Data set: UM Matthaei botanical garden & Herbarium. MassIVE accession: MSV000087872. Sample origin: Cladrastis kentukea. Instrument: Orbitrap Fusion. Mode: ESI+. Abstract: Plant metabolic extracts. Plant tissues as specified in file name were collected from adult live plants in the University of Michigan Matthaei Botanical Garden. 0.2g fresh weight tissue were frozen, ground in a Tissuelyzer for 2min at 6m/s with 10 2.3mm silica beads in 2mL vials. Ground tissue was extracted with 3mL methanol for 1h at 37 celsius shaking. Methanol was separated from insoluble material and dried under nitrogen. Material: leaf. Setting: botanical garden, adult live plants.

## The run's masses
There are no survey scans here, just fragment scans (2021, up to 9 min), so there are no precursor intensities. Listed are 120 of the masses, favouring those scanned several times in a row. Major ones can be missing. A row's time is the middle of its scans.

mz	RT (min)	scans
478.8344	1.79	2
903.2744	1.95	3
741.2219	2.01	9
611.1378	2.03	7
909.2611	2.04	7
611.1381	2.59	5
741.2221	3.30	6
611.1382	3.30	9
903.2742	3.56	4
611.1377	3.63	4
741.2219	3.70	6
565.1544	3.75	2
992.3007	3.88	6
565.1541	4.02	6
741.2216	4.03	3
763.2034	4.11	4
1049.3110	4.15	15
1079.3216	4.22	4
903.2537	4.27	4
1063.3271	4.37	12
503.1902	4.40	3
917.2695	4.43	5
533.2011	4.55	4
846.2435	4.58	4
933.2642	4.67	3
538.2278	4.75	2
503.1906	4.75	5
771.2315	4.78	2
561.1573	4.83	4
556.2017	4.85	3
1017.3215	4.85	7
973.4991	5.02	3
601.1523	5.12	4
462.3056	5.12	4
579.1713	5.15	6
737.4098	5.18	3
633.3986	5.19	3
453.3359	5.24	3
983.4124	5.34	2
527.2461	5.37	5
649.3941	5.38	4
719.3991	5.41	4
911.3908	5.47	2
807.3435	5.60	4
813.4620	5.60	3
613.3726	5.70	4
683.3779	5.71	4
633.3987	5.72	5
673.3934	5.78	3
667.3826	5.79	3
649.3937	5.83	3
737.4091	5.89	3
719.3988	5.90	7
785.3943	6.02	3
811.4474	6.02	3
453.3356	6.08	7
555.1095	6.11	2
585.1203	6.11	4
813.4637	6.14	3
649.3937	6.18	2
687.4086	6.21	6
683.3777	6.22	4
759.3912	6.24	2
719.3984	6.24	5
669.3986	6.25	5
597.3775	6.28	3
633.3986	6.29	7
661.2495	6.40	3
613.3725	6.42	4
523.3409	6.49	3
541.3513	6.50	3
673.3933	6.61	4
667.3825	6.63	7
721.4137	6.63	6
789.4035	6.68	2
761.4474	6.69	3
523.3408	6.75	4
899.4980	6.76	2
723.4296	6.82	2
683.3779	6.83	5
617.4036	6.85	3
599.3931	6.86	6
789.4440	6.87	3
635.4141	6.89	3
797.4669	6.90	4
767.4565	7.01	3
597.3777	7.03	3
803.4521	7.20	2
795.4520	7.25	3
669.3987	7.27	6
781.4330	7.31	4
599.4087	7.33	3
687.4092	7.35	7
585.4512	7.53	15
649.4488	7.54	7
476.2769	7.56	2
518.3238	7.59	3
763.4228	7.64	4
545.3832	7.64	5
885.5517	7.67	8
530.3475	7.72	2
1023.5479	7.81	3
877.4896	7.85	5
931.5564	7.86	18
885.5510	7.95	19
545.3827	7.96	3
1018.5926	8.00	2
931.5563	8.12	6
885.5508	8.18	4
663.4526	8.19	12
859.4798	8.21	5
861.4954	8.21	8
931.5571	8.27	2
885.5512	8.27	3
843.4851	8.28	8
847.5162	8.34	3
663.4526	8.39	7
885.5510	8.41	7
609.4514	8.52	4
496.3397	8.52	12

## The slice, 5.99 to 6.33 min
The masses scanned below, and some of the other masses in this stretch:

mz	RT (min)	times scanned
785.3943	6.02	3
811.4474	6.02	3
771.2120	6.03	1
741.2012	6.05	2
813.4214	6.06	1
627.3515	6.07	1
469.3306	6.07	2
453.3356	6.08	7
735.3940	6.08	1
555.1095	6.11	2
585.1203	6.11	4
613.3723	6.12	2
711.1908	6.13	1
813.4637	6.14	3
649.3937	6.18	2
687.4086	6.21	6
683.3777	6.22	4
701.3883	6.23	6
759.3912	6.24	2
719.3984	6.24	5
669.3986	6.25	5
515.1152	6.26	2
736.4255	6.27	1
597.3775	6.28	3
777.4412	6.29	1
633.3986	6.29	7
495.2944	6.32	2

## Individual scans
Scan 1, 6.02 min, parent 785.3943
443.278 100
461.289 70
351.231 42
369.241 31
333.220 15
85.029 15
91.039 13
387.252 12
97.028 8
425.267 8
Best ion formula, uncertain: C39H61O16+. Likely class: Steroids and steroid derivatives.
Assigned peaks: m/z 461.289 C27H41O6+; m/z 443.278 C27H39O5+; m/z 425.267 C27H37O4+; m/z 387.252 C24H35O4+; m/z 369.241 C24H33O3+; m/z 351.231 C24H31O2+; m/z 333.220 C24H29O+; m/z 97.028 C5H5O2+; m/z 91.039 C3H7O3+; m/z 85.029 C4H5O2+

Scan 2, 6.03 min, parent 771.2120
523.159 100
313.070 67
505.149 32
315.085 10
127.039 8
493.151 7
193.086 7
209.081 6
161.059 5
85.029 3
Ion formula C37H39O18+; adduct and structure open.
Assigned peaks: m/z 523.159 C28H27O10+; m/z 505.149 C28H25O9+; m/z 493.151 C27H25O9+; m/z 313.070 C17H13O6+; m/z 209.081 C11H13O4+; m/z 193.086 C11H13O3+; m/z 161.059 C10H9O2+; m/z 127.039 C6H7O3+

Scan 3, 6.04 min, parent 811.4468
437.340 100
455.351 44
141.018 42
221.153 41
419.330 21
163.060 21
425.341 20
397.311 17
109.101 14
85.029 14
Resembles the [M+H]+ spectrum of (3beta,5xi,9xi)-3-{[2-O-(beta-D-Glucopyranosyl)-beta-D-glucopyranosyl]oxy}-23-hydroxyolean-12-en-28-oic acid (CC1(C)CCC2(C(=O)O)CCC3(C)C(=CCC4C5(C)CCC(OC6OC(CO)C(O)C(O)C6OC6OC(CO)C(O)C(O)C6O)C(C)(CO)C5CCC43C)C2C1, m/z 797.4682); the precursor differs by +O -H2. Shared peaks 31, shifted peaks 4. Likely C42H66O15, observed as [M+H]+. The formula is firmer than the structure.
Assigned peaks: m/z 455.351 C30H47O3+; m/z 437.340 C30H45O2+; m/z 425.341 C29H45O2+; m/z 397.311 C27H41O2+; m/z 221.153 C14H21O2+; m/z 163.060 C6H11O5+; m/z 141.018 C6H5O4+; m/z 109.101 C8H13+; m/z 85.029 C4H5O2+

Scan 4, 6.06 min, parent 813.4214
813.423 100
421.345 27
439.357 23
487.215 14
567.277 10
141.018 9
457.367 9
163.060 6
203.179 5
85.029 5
Best ion formula, uncertain: C39H66NaO16+. Another ion of the same compound would help confirm this.
Assigned peaks: m/z 813.423 C39H66NaO16+ precursor; m/z 439.357 C30H47O2+; m/z 203.179 C15H23+; m/z 163.060 C6H11O5+; m/z 141.018 C6H5O4+; m/z 85.029 C4H5O2+

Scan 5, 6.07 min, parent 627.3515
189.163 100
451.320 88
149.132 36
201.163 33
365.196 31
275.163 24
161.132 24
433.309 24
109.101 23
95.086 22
Ion formula C36H51O9+; adduct and structure open.
Assigned peaks: m/z 451.320 C30H43O3+; m/z 433.309 C30H41O2+; m/z 365.196 C20H29O6+; m/z 275.163 C17H23O3+; m/z 201.163 C15H21+; m/z 189.163 C14H21+; m/z 161.132 C12H17+; m/z 149.132 C11H17+; m/z 109.101 C8H13+; m/z 95.086 C7H11+

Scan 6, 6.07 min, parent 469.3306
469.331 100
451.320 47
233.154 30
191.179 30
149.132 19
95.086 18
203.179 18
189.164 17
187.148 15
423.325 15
Ion formula C30H45O4+; adduct and structure open. Likely class: Prenol lipids.
Assigned peaks: m/z 469.331 C30H45O4+ precursor; m/z 451.320 C30H43O3+ (loss of H2O); m/z 423.325 C29H43O2+ (loss of CH2O2); m/z 233.154 C15H21O2+; m/z 203.179 C15H23+; m/z 191.179 C14H23+; m/z 189.164 C14H21+; m/z 187.148 C14H19+; m/z 149.132 C11H17+; m/z 95.086 C7H11+

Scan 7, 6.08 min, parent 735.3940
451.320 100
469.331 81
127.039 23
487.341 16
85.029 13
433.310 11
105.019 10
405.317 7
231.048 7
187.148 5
Best ion formula, uncertain: C39H59O13+.
Assigned peaks: m/z 487.341 C30H47O5+; m/z 469.331 C30H45O4+; m/z 451.320 C30H43O3+; m/z 433.310 C30H41O2+; m/z 187.148 C14H19+; m/z 127.039 C6H7O3+; m/z 105.019 C3H5O4+; m/z 85.029 C4H5O2+

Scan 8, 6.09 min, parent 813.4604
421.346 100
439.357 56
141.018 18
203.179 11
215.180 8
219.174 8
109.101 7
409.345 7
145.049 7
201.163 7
[M+H]+ of C42H68O15; a weak lead is Kudzusaponin SA1, CC1(C)CC2C3=CCC4C5(C)CCC(OC6OC(C(=O)O)C(O)C(O)C6OC6OC(CO)C(O)C(O)C6O)C(C)(CO)C5CCC4(C)C3(C)CCC2(C)C(O)C1O or something close to it.
Assigned peaks: m/z 439.357 C30H47O2+; m/z 421.346 C30H45O+; m/z 409.345 C29H45O+; m/z 219.174 C15H23O+; m/z 215.180 C16H23+; m/z 203.179 C15H23+; m/z 201.163 C15H21+; m/z 145.049 C6H9O4+; m/z 141.018 C6H5O4+; m/z 109.101 C8H13+
Candidates for C42H68O15 [M+H]+, with the chance of each: Kudzusaponin SA1, CC1(C)CC2C3=CCC4C5(C)CCC(OC6OC(C(=O)O)C(O)C(O)C6OC6OC(CO)C(O)C(O)C6O)C(C)(CO)C5CCC4(C)C3(C)CCC2(C)C(O)C1O (16%); something else (84%)

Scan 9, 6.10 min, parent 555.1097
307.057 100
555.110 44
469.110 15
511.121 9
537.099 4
Likely Biochanin A 7-(6-malonylglucoside), COc1ccc(-c2coc3cc(OC4OC(COC(=O)CC(=O)O)C(O)C(O)C4O)cc(O)c3c2=O)cc1 or a close isomer (C25H24O13, [M+Na]+).
Assigned peaks: m/z 555.110 C25H24NaO13+ precursor; m/z 511.121 C24H24NaO11+ (loss of CO2); m/z 469.110 C22H22NaO10+ (loss of C3H2O3); m/z 307.057 C16H12NaO5+
Candidates for C25H24O13 [M+Na]+, with the chance of each: Biochanin A 7-(6-malonylglucoside), COc1ccc(-c2coc3cc(OC4OC(COC(=O)CC(=O)O)C(O)C(O)C4O)cc(O)c3c2=O)cc1 (11%); COc1ccc(-c2cc(=O)c3c(O)cc(OC4OC(COC(=O)CC(=O)O)C(O)C(O)C4O)cc3o2)cc1 (7%); something else (82%)

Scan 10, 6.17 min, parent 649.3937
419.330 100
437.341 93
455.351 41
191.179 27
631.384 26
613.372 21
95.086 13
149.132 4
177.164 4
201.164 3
Ion formula C36H57O10+; adduct and structure open.
Assigned peaks: m/z 631.384 C36H55O9+ (loss of H2O); m/z 613.372 C36H53O8+ (loss of 2 H2O); m/z 455.351 C30H47O3+; m/z 437.341 C30H45O2+; m/z 419.330 C30H43O+; m/z 191.179 C14H23+; m/z 177.164 C13H21+; m/z 149.132 C11H17+; m/z 95.086 C7H11+

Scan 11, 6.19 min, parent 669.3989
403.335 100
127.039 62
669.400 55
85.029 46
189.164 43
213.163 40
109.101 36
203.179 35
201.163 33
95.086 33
Best ion formula, uncertain: C39H57O9+.
Assigned peaks: m/z 669.400 C39H57O9+ precursor; m/z 403.335 C30H43+; m/z 213.163 C16H21+; m/z 203.179 C15H23+; m/z 201.163 C15H21+; m/z 189.164 C14H21+; m/z 127.039 C6H7O3+; m/z 109.101 C8H13+; m/z 95.086 C7H11+; m/z 85.029 C4H5O2+

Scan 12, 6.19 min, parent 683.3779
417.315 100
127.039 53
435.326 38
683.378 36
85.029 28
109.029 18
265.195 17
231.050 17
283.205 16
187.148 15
Best ion formula, uncertain: C39H55O10+. Another ion of the same compound would help confirm this.
Assigned peaks: m/z 683.378 C39H55O10+ precursor; m/z 435.326 C30H43O2+; m/z 417.315 C30H41O+; m/z 283.205 C20H27O+; m/z 265.195 C20H25+; m/z 231.050 C9H11O7+; m/z 187.148 C14H19+; m/z 127.039 C6H7O3+; m/z 109.029 C6H5O2+; m/z 85.029 C4H5O2+

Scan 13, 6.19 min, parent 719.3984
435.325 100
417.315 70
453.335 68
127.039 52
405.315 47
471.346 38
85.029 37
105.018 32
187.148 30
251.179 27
Best ion formula, uncertain: C39H59O12+.
Assigned peaks: m/z 471.346 C30H47O4+; m/z 453.335 C30H45O3+; m/z 435.325 C30H43O2+; m/z 417.315 C30H41O+; m/z 405.315 C29H41O+; m/z 251.179 C19H23+; m/z 187.148 C14H19+; m/z 127.039 C6H7O3+; m/z 105.018 C3H5O4+; m/z 85.029 C4H5O2+

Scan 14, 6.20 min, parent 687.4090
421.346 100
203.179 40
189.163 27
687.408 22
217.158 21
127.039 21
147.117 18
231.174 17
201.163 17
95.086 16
Best ion formula, uncertain: C39H59O10+.
Assigned peaks: m/z 687.408 C39H59O10+ precursor; m/z 421.346 C30H45O+; m/z 231.174 C16H23O+; m/z 217.158 C15H21O+; m/z 203.179 C15H23+; m/z 201.163 C15H21+; m/z 189.163 C14H21+; m/z 147.117 C11H15+; m/z 127.039 C6H7O3+; m/z 95.086 C7H11+

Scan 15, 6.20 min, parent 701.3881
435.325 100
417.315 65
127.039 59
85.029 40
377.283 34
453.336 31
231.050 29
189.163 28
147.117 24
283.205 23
Best ion formula, uncertain: C39H57O11+.
Assigned peaks: m/z 453.336 C30H45O3+; m/z 435.325 C30H43O2+; m/z 417.315 C30H41O+; m/z 377.283 C27H37O+; m/z 283.205 C20H27O+; m/z 231.050 C9H11O7+; m/z 189.163 C14H21+; m/z 147.117 C11H15+; m/z 127.039 C6H7O3+; m/z 85.029 C4H5O2+

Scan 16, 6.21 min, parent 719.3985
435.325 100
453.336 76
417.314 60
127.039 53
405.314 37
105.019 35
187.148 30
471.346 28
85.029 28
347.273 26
Best ion formula, uncertain: C39H59O12+.
Assigned peaks: m/z 471.346 C30H47O4+; m/z 453.336 C30H45O3+; m/z 435.325 C30H43O2+; m/z 417.314 C30H41O+; m/z 405.314 C29H41O+; m/z 347.273 C26H35+; m/z 187.148 C14H19+; m/z 127.039 C6H7O3+; m/z 105.019 C3H5O4+; m/z 85.029 C4H5O2+

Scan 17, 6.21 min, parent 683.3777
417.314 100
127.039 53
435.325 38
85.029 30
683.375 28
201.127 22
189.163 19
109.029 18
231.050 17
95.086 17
Best ion formula, uncertain: C39H55O10+. Another ion of the same compound would help confirm this.
Assigned peaks: m/z 683.375 C39H55O10+ precursor; m/z 435.325 C30H43O2+; m/z 417.314 C30H41O+; m/z 231.050 C9H11O7+; m/z 201.127 C14H17O+; m/z 189.163 C14H21+; m/z 127.039 C6H7O3+; m/z 109.029 C6H5O2+; m/z 95.086 C7H11+; m/z 85.029 C4H5O2+

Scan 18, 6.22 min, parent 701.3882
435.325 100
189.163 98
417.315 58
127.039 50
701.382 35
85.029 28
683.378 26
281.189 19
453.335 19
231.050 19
Best ion formula, uncertain: C39H57O11+.
Assigned peaks: m/z 701.382 C39H57O11+ precursor; m/z 683.378 C39H55O10+ (loss of H2O); m/z 453.335 C30H45O3+; m/z 435.325 C30H43O2+; m/z 417.315 C30H41O+; m/z 281.189 C20H25O+; m/z 231.050 C9H11O7+; m/z 189.163 C14H21+; m/z 127.039 C6H7O3+; m/z 85.029 C4H5O2+

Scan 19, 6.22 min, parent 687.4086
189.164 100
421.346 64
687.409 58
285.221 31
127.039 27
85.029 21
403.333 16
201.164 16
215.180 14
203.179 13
Best ion formula, uncertain: C39H59O10+.
Assigned peaks: m/z 687.409 C39H59O10+ precursor; m/z 421.346 C30H45O+; m/z 285.221 C20H29O+; m/z 215.180 C16H23+; m/z 203.179 C15H23+; m/z 201.164 C15H21+; m/z 189.164 C14H21+; m/z 127.039 C6H7O3+; m/z 85.029 C4H5O2+

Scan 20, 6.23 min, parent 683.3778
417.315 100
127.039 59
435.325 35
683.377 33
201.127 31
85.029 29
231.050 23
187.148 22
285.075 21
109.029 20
Best ion formula, uncertain: C39H55O10+. Another ion of the same compound would help confirm this.
Assigned peaks: m/z 683.377 C39H55O10+ precursor; m/z 435.325 C30H43O2+; m/z 417.315 C30H41O+; m/z 285.075 C16H13O5+; m/z 231.050 C9H11O7+; m/z 201.127 C14H17O+; m/z 187.148 C14H19+; m/z 127.039 C6H7O3+; m/z 109.029 C6H5O2+; m/z 85.029 C4H5O2+

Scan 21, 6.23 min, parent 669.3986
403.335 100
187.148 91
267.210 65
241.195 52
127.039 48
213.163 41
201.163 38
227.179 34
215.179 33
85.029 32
Best ion formula, uncertain: C39H57O9+.
Assigned peaks: m/z 403.335 C30H43+; m/z 267.210 C20H27+; m/z 241.195 C18H25+; m/z 227.179 C17H23+; m/z 215.179 C16H23+; m/z 213.163 C16H21+; m/z 201.163 C15H21+; m/z 187.148 C14H19+; m/z 127.039 C6H7O3+; m/z 85.029 C4H5O2+

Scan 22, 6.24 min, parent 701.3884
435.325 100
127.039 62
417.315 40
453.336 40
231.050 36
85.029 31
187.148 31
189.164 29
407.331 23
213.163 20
Best ion formula, uncertain: C39H57O11+.
Assigned peaks: m/z 453.336 C30H45O3+; m/z 435.325 C30H43O2+; m/z 417.315 C30H41O+; m/z 407.331 C29H43O+; m/z 231.050 C9H11O7+; m/z 213.163 C16H21+; m/z 189.164 C14H21+; m/z 187.148 C14H19+; m/z 127.039 C6H7O3+; m/z 85.029 C4H5O2+

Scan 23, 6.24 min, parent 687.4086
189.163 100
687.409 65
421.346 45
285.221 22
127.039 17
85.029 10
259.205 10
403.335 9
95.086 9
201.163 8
Best ion formula, uncertain: C39H59O10+.
Assigned peaks: m/z 687.409 C39H59O10+ precursor; m/z 421.346 C30H45O+; m/z 403.335 C30H43+; m/z 285.221 C20H29O+; m/z 259.205 C18H27O+; m/z 201.163 C15H21+; m/z 189.163 C14H21+; m/z 127.039 C6H7O3+; m/z 95.086 C7H11+; m/z 85.029 C4H5O2+

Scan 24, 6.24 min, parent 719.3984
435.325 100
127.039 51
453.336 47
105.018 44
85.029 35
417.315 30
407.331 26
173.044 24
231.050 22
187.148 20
Best ion formula, uncertain: C39H59O12+.
Assigned peaks: m/z 453.336 C30H45O3+; m/z 435.325 C30H43O2+; m/z 417.315 C30H41O+; m/z 407.331 C29H43O+; m/z 231.050 C9H11O7+; m/z 187.148 C14H19+; m/z 173.044 C7H9O5+; m/z 127.039 C6H7O3+; m/z 105.018 C3H5O4+; m/z 85.029 C4H5O2+

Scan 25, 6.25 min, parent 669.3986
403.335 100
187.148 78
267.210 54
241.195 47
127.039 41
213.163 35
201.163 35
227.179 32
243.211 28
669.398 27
Best ion formula, uncertain: C39H57O9+.
Assigned peaks: m/z 669.398 C39H57O9+ precursor; m/z 403.335 C30H43+; m/z 267.210 C20H27+; m/z 243.211 C18H27+; m/z 241.195 C18H25+; m/z 227.179 C17H23+; m/z 213.163 C16H21+; m/z 201.163 C15H21+; m/z 187.148 C14H19+; m/z 127.039 C6H7O3+

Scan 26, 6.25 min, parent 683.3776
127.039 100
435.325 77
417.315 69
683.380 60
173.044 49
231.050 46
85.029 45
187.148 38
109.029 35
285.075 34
Best ion formula, uncertain: C39H55O10+. Another ion of the same compound would help confirm this.
Assigned peaks: m/z 683.380 C39H55O10+ precursor; m/z 435.325 C30H43O2+; m/z 417.315 C30H41O+; m/z 285.075 C16H13O5+; m/z 231.050 C9H11O7+; m/z 187.148 C14H19+; m/z 173.044 C7H9O5+; m/z 127.039 C6H7O3+; m/z 109.029 C6H5O2+; m/z 85.029 C4H5O2+

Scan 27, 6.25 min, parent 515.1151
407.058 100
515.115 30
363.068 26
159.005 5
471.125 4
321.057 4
C23H24NaO12+; most likely C23H24O12 as [M+Na]+. No structure assigned.
Assigned peaks: m/z 515.115 C23H24NaO12+ precursor; m/z 407.058 C16H16NaO11+; m/z 363.068 C15H16NaO9+; m/z 159.005 C7H4NaO3+

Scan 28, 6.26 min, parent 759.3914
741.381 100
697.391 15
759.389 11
Best ion formula, uncertain: C39H60NaO13+.
Assigned peaks: m/z 759.389 C39H60NaO13+ precursor; m/z 741.381 C39H58NaO12+ (loss of H2O); m/z 697.391 C38H58NaO10+ (loss of CH2O3)

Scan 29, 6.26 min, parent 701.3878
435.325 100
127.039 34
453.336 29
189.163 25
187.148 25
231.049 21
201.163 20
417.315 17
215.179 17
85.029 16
Best ion formula, uncertain: C39H57O11+.
Assigned peaks: m/z 453.336 C30H45O3+; m/z 435.325 C30H43O2+; m/z 417.315 C30H41O+; m/z 231.049 C9H11O7+; m/z 215.179 C16H23+; m/z 201.163 C15H21+; m/z 189.163 C14H21+; m/z 187.148 C14H19+; m/z 127.039 C6H7O3+; m/z 85.029 C4H5O2+

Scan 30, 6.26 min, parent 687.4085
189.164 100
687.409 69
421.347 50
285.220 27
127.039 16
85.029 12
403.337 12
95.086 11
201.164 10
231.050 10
Best ion formula, uncertain: C39H59O10+.
Assigned peaks: m/z 687.409 C39H59O10+ precursor; m/z 421.347 C30H45O+; m/z 403.337 C30H43+; m/z 285.220 C20H29O+; m/z 231.050 C9H11O7+; m/z 201.164 C15H21+; m/z 189.164 C14H21+; m/z 127.039 C6H7O3+; m/z 95.086 C7H11+; m/z 85.029 C4H5O2+

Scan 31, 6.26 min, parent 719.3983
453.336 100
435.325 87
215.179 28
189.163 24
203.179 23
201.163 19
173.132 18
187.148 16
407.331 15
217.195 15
Ion formula C39H59O12+; adduct and structure open.
Assigned peaks: m/z 453.336 C30H45O3+; m/z 435.325 C30H43O2+; m/z 407.331 C29H43O+; m/z 217.195 C16H25+; m/z 215.179 C16H23+; m/z 203.179 C15H23+; m/z 201.163 C15H21+; m/z 189.163 C14H21+; m/z 187.148 C14H19+; m/z 173.132 C13H17+

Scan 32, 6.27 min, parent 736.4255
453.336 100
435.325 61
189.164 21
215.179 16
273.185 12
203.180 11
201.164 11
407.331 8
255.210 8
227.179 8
C39H62NO12+; most likely C39H58O12 as [M+NH4]+. No structure assigned.
Assigned peaks: m/z 453.336 C30H45O3+; m/z 435.325 C30H43O2+; m/z 407.331 C29H43O+; m/z 273.185 C18H25O2+; m/z 255.210 C19H27+; m/z 227.179 C17H23+; m/z 215.179 C16H23+; m/z 203.180 C15H23+; m/z 201.164 C15H21+; m/z 189.164 C14H21+

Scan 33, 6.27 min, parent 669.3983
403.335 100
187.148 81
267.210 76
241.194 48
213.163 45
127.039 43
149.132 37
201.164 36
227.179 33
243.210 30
Best ion formula, uncertain: C39H57O9+.
Assigned peaks: m/z 403.335 C30H43+; m/z 267.210 C20H27+; m/z 243.210 C18H27+; m/z 241.194 C18H25+; m/z 227.179 C17H23+; m/z 213.163 C16H21+; m/z 201.164 C15H21+; m/z 187.148 C14H19+; m/z 149.132 C11H17+; m/z 127.039 C6H7O3+

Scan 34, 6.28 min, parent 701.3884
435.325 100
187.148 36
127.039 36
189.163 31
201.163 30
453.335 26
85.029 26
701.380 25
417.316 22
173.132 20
Best ion formula, uncertain: C39H57O11+.
Assigned peaks: m/z 453.335 C30H45O3+; m/z 435.325 C30H43O2+; m/z 417.316 C30H41O+; m/z 201.163 C15H21+; m/z 189.163 C14H21+; m/z 187.148 C14H19+; m/z 173.132 C13H17+; m/z 127.039 C6H7O3+; m/z 85.029 C4H5O2+

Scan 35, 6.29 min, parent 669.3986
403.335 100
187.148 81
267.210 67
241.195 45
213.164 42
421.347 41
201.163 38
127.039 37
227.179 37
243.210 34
Best ion formula, uncertain: C39H57O9+.
Assigned peaks: m/z 421.347 C30H45O+; m/z 403.335 C30H43+; m/z 267.210 C20H27+; m/z 243.210 C18H27+; m/z 241.195 C18H25+; m/z 227.179 C17H23+; m/z 213.164 C16H21+; m/z 201.163 C15H21+; m/z 187.148 C14H19+; m/z 127.039 C6H7O3+

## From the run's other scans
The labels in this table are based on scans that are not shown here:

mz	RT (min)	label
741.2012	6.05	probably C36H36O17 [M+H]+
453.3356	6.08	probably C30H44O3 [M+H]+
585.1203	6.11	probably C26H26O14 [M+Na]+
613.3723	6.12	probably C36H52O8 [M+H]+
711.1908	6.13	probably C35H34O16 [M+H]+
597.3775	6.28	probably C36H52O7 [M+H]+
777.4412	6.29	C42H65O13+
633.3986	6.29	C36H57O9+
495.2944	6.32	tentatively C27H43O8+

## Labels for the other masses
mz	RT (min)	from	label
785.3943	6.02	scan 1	tentatively C39H61O16+
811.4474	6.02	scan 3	probably C42H66O15 [M+H]+
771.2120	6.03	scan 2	C37H39O18+
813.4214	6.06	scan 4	tentatively C39H66NaO16+
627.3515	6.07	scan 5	C36H51O9+
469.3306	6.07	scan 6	C30H45O4+
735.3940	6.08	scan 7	tentatively C39H59O13+
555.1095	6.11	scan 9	likely Biochanin A 7-(6-malonylglucoside) or an isomer, C25H24O13 [M+Na]+
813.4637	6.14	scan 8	tentatively Kudzusaponin SA1 or an isomer, C42H68O15 [M+H]+
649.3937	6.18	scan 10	C36H57O10+
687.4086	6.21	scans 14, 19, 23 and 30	tentatively C39H59O10+
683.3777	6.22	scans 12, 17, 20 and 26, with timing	probably [M+H-2H2O]+ of the molecule that gives 736.4255 (C39H58O12)
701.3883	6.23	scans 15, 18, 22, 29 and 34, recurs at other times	tentatively C39H57O11+ (perhaps background, or a peak's tail)
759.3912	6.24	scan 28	tentatively C39H60NaO13+
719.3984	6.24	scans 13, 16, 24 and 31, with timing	probably [M+H]+ of the molecule that gives 736.4255 (C39H58O12)
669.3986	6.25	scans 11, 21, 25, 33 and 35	tentatively C39H57O9+
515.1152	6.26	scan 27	probably C23H24O12 [M+Na]+
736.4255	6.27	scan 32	probably C39H58O12 [M+NH4]+

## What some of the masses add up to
- At 6.27 min, 3 masses probably come from one molecule, C39H58O12: 736.4255 [M+NH4]+, 719.3984 [M+H]+ and 683.3777 [M+H-2H2O]+.